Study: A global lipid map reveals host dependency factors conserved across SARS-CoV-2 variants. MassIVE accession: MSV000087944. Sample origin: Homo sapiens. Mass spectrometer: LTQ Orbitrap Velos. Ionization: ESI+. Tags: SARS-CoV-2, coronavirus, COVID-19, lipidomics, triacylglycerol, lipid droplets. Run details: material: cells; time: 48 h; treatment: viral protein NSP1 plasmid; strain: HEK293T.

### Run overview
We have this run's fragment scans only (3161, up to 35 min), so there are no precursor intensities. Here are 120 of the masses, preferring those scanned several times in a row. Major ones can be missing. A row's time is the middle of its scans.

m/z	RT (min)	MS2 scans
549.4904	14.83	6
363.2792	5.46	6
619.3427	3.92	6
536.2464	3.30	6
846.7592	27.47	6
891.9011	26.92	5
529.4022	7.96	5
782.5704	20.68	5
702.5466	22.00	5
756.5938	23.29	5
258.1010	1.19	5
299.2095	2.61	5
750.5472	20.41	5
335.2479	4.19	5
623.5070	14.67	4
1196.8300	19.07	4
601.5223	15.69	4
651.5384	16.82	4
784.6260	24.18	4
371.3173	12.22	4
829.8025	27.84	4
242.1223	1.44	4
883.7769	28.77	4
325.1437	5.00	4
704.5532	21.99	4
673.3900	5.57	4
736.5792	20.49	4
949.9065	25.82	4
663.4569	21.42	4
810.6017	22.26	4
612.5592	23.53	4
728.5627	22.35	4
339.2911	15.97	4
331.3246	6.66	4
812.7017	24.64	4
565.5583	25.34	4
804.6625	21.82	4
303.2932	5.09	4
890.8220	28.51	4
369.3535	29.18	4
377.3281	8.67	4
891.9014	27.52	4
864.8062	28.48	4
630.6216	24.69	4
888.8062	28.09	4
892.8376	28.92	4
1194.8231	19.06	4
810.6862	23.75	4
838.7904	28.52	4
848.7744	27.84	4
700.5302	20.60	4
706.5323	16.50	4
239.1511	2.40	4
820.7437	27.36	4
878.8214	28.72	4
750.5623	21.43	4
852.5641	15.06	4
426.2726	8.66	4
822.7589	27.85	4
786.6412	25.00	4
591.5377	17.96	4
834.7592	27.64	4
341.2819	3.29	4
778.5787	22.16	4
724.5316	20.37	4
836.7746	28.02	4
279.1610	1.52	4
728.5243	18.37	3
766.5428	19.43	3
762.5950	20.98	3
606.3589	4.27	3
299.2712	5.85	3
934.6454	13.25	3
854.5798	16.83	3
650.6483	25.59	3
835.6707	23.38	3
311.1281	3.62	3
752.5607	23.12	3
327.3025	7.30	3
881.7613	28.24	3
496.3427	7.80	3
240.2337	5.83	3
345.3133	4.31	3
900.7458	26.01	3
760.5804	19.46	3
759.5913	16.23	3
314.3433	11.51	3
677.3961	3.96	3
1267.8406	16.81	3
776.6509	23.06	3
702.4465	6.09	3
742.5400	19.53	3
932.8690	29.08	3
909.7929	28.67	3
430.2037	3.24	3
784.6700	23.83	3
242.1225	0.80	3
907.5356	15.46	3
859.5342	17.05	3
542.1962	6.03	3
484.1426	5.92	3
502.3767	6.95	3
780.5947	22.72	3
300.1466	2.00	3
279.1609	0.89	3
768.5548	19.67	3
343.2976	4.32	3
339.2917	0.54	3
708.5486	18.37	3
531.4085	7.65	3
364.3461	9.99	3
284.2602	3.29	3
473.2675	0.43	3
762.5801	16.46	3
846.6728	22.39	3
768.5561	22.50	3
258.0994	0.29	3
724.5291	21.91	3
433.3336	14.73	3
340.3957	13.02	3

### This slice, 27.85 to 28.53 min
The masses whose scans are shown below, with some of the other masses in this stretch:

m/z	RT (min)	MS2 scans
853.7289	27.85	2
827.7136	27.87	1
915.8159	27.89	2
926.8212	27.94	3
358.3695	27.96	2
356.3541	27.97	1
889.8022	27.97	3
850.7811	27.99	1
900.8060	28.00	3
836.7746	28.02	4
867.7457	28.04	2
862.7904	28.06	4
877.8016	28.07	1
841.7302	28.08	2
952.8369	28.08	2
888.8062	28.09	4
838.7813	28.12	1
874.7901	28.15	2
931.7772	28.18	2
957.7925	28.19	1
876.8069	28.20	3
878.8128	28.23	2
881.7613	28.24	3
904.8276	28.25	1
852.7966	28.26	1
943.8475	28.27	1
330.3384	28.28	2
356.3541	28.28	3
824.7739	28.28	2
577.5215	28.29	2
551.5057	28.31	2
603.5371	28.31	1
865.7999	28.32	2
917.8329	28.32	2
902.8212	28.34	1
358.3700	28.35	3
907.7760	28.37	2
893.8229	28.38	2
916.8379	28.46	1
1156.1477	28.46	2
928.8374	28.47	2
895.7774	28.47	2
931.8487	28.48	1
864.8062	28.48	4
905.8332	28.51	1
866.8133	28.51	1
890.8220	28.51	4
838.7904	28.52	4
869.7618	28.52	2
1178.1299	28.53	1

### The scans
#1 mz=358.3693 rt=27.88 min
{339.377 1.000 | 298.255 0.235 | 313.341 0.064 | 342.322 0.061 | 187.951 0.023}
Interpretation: Tentative composition C22H48NO2+. Some main peaks are unassigned, so the spectrum may be mixed.

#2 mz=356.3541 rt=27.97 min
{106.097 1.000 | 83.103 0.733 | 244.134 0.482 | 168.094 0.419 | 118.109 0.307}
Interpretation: Composition C22H46NO2+; not identified further. Some main peaks are unassigned, so the spectrum may be mixed.

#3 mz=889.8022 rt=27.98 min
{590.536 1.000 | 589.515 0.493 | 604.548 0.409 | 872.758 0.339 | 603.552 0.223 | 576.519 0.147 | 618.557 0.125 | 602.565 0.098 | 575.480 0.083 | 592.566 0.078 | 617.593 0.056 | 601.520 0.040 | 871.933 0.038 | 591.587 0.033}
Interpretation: Tentative composition C55H105N2O6+. This ion alone may not settle the call.

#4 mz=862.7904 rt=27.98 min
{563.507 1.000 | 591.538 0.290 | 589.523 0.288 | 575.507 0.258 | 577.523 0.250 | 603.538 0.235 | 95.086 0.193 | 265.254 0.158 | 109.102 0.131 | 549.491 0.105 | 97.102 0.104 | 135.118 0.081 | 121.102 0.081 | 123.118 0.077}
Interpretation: triacylglycerol; TG 51:2; C54H100O6; [M+NH4]+.
Annotated peaks: 95.086 = C7H11+; 97.102 = C7H13+; 109.102 = C8H13+; 121.102 = C9H13+; 123.118 = C9H15+; 135.118 = C10H15+; 265.254 = C18H33O+; 549.491 = C35H65O4+; 563.507 = C36H67O4+; 575.507 = C37H67O4+; 577.523 = C37H69O4+; 589.523 = C38H69O4+; 591.538 = C38H71O4+; 603.538 = C39H71O4+

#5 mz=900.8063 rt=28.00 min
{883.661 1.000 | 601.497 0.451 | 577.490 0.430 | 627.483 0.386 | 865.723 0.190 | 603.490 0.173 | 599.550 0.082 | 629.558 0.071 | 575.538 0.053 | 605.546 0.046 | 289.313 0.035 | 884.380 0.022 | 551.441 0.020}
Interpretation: Tentative composition C57H106NO6+. Some main peaks are unassigned, so the spectrum may be mixed.

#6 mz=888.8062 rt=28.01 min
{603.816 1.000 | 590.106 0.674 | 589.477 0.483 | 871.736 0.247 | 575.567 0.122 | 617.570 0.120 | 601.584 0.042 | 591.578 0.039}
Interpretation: Tentative composition C56H106NO6+. Some main peaks are unassigned, so the spectrum may be mixed.

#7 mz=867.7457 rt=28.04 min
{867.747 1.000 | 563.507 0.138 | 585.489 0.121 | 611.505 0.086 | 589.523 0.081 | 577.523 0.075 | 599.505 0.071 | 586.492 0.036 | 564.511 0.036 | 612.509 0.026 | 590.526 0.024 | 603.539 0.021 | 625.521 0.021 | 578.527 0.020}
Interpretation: Elutes with scan 4, and the two masses fit one molecule, C54H100O6, as [M+NH4]+ there and [M+Na]+ here. The ion is then C54H100NaO6+.
Annotated peaks: 563.507 = C36H67O4+; 577.523 = C37H69O4+; 589.523 = C38H69O4+; 603.539 = C39H71O4+; 611.505 = C38H68NaO4+; 625.521 = C39H70NaO4+; 867.747 = C54H100NaO6+ (precursor)

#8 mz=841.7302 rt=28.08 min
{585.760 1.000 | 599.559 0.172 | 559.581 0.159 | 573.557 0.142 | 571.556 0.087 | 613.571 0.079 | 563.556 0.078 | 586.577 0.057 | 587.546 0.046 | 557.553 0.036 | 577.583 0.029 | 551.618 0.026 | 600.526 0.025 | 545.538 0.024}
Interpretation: Composition C52H98NaO6+; not identified further. A better scan would help confirm this. Some main peaks are unassigned, so the spectrum may be mixed.

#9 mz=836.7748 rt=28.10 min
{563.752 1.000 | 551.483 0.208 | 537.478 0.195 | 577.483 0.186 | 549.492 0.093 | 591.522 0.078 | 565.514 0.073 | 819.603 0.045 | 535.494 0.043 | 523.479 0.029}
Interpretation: Tentative composition C52H102NO6+.

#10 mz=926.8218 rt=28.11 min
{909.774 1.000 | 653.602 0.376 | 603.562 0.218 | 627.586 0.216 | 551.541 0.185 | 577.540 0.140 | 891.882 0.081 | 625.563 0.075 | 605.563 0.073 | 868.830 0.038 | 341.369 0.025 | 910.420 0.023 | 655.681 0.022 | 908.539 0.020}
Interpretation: Tentative composition C59H108NO6+.

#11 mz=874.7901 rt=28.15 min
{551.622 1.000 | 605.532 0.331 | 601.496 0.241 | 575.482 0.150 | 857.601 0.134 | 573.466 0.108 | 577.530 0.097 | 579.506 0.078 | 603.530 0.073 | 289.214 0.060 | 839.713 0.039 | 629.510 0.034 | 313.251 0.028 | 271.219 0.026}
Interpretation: Tentative composition C55H104NO6+.

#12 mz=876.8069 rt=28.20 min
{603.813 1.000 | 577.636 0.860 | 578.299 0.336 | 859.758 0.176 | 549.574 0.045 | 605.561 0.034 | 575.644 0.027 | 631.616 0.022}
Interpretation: Tentative composition C55H106NO6+. A better scan would help confirm this. Some main peaks are unassigned, so the spectrum may be mixed.

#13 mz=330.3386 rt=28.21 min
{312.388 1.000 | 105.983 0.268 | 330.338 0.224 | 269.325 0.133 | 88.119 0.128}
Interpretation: Tentative composition C20H44NO2+. Some main peaks are unassigned, so the spectrum may be mixed.

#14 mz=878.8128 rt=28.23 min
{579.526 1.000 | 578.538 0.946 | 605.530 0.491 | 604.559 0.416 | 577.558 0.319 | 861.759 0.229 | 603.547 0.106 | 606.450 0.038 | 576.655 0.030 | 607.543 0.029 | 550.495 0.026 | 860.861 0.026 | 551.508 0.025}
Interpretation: Composition C55H106NO6+; not identified further. The selected precursor is its M+2 isotope peak.

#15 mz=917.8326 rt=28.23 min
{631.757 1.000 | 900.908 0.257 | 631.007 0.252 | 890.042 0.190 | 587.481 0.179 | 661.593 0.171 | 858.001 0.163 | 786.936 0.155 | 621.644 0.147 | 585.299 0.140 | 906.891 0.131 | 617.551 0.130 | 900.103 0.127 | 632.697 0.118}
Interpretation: Tentative composition C57H109N2O6+. This ion alone may not settle the call.

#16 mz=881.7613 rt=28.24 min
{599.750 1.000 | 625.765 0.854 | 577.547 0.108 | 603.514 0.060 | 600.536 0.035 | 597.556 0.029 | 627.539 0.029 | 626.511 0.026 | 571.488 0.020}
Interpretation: Composition C55H102NaO6+; not identified further. A better scan would help confirm this.

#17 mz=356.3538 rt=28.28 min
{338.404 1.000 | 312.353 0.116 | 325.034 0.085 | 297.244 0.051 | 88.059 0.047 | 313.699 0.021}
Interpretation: Tentative composition C22H46NO2+. Some main peaks are unassigned, so the spectrum may be mixed.

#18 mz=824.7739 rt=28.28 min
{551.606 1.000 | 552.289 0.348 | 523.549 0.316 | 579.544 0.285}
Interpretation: Composition C51H102NO6+; not identified further.

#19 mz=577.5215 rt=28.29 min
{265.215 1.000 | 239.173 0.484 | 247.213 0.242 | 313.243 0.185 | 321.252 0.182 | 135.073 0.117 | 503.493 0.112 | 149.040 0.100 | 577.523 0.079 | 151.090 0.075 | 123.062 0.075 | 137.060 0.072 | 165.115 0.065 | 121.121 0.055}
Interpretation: Tentative composition C37H69O4+. A better scan would help confirm this. Some main peaks are unassigned, so the spectrum may be mixed.

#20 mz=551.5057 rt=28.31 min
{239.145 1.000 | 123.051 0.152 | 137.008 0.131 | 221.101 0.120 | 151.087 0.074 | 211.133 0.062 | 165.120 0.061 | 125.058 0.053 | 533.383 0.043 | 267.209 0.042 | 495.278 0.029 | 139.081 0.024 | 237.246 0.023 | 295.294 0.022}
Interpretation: Composition C35H67O4+; not identified further. A better scan would help confirm this.

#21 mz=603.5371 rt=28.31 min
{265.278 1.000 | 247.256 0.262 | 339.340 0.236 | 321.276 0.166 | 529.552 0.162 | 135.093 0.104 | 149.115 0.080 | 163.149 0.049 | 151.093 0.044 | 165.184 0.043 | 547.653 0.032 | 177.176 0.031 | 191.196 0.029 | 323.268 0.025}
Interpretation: Composition C39H71O4+; not identified further. A better scan would help confirm this. Some main peaks are unassigned, so the spectrum may be mixed.

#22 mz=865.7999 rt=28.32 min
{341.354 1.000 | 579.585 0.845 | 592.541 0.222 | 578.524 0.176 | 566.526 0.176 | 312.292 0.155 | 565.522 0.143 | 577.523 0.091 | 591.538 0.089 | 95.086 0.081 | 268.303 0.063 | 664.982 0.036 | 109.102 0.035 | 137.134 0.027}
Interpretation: Tentative composition C53H105N2O6+. A better scan would help confirm this.
Annotated peaks: 95.086 = C7H11+; 312.292 = C19H38NO2+; 341.354 = C21H45N2O+; 565.522 = C36H69O4+; 577.523 = C37H69O4+; 579.585 = C37H75N2O2+; 591.538 = C38H71O4+

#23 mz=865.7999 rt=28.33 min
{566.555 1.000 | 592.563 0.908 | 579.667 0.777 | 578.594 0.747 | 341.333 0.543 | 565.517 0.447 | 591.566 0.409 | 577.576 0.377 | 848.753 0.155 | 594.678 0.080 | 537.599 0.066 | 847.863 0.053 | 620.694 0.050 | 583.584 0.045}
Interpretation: Tentative composition C53H105N2O6+. A better scan would help confirm this.

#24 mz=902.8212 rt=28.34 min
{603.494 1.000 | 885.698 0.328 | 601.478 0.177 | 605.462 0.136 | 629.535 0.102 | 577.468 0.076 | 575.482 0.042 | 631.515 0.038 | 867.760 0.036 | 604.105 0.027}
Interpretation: Tentative composition C57H108NO6+.

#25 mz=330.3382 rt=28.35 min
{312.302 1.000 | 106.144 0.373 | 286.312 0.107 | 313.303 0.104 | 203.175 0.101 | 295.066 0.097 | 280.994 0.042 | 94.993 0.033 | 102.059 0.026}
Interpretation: Tentative composition C20H44NO2+.

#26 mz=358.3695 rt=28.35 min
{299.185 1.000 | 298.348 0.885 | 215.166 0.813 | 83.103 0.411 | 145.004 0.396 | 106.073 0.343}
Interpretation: Tentative composition C22H48NO2+.

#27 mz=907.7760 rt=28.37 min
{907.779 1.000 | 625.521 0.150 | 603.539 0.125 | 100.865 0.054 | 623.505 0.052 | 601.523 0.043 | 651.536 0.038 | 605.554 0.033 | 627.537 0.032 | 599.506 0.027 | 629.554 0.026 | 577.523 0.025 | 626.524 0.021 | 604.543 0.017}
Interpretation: Tentative composition C57H104NaO6+.
Annotated peaks: 577.523 = C37H69O4+; 601.523 = C39H69O4+; 603.539 = C39H71O4+; 605.554 = C39H73O4+; 623.505 = C39H68NaO4+; 629.554 = C41H73O4+; 651.536 = C41H72NaO4+; 907.779 = C57H104NaO6+ (precursor)

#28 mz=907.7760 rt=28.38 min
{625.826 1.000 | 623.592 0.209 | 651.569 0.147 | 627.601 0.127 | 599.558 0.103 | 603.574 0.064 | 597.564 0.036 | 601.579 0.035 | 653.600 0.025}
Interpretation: Composition C57H104NaO6+; not identified further. A better scan would help confirm this.

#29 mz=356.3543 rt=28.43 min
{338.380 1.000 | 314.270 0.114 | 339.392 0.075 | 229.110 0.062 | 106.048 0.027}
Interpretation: Composition C22H46NO2+; not identified further. Some main peaks are unassigned, so the spectrum may be mixed.

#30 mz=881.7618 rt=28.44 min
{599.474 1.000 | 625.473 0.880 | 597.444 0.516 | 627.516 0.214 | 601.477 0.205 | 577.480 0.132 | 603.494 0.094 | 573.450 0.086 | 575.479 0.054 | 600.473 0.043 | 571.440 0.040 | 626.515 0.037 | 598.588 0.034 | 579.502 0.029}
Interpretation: Composition C55H102NaO6+; not identified further. A better scan would help confirm this. Some main peaks are unassigned, so the spectrum may be mixed.

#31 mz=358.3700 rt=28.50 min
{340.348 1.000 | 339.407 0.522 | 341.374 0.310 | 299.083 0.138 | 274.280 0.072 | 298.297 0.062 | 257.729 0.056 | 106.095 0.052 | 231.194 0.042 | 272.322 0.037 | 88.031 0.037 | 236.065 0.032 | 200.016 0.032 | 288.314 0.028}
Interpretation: Composition C22H48NO2+; not identified further. A better scan would help confirm this. Some main peaks are unassigned, so the spectrum may be mixed.

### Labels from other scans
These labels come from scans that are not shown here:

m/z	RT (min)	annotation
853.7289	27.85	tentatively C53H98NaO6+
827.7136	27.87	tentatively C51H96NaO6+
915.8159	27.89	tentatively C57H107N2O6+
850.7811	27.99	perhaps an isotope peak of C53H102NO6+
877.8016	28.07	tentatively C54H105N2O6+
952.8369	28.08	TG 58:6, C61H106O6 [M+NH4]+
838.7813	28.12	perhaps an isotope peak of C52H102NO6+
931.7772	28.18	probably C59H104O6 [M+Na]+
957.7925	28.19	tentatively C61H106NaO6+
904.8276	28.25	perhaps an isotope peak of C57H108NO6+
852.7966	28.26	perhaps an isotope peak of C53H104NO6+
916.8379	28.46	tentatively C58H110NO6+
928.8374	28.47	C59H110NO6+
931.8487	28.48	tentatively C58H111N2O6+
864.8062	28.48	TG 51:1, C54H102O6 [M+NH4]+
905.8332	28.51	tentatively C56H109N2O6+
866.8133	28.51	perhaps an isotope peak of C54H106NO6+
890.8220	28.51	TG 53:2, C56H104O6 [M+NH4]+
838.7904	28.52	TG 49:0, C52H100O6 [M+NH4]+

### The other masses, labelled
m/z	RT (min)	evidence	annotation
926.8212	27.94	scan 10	tentatively C59H108NO6+
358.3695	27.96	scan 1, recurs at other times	tentatively C22H48NO2+ (the spectrum may be mixed) (perhaps background, or a peak's tail)
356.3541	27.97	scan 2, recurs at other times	probably C22H46NO2+ (the spectrum may be mixed) (perhaps background, or a peak's tail)
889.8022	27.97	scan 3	tentatively C55H105N2O6+
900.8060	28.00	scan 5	tentatively C57H106NO6+ (the spectrum may be mixed)
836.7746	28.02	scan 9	tentatively C52H102NO6+
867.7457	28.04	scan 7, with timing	probably [M+Na]+ of the molecule that gives 862.7904 (TG 51:2)
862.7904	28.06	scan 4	TG 51:2, C54H100O6 [M+NH4]+
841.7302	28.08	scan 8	probably C52H98NaO6+ (the spectrum may be mixed)
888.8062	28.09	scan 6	tentatively C56H106NO6+ (the spectrum may be mixed)
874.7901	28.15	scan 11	tentatively C55H104NO6+
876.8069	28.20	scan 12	tentatively C55H106NO6+ (the spectrum may be mixed)
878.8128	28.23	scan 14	perhaps an isotope peak of C55H106NO6+
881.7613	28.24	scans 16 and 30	probably C55H102NaO6+
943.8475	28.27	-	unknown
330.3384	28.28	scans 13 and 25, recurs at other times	tentatively C20H44NO2+ (the spectrum may be mixed) (perhaps background, or a peak's tail)
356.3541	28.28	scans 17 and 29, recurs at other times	tentatively C22H46NO2+ (the spectrum may be mixed) (perhaps background, or a peak's tail)
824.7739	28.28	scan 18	probably C51H102NO6+
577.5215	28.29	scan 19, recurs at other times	tentatively C37H69O4+ (the spectrum may be mixed) (perhaps background, or a peak's tail)
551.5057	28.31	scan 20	probably C35H67O4+
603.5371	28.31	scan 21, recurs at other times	probably C39H71O4+ (the spectrum may be mixed) (perhaps background, or a peak's tail)
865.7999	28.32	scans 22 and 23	tentatively C53H105N2O6+
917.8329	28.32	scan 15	tentatively C57H109N2O6+
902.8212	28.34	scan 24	tentatively C57H108NO6+
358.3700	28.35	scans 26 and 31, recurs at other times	tentatively C22H48NO2+ (perhaps background, or a peak's tail)
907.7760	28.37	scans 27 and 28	tentatively C57H104NaO6+
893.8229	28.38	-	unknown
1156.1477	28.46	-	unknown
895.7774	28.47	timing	probably [M+Na]+ of the molecule that gives 890.8220 (TG 53:2)
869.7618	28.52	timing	probably [M+Na]+ of the molecule that gives 864.8062 (TG 51:1)
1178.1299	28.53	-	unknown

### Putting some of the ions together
- At 28.06 min, 2 masses probably come from one molecule, TG 51:2 (C54H100O6): 862.7904 [M+NH4]+ and 867.7457 [M+Na]+.
- At 28.48 min, 2 masses probably come from one molecule, TG 51:1 (C54H102O6): 864.8062 [M+NH4]+ and 869.7618 [M+Na]+.
- At 28.51 min, 2 masses probably come from one molecule, TG 53:2 (C56H104O6): 890.8220 [M+NH4]+ and 895.7774 [M+Na]+.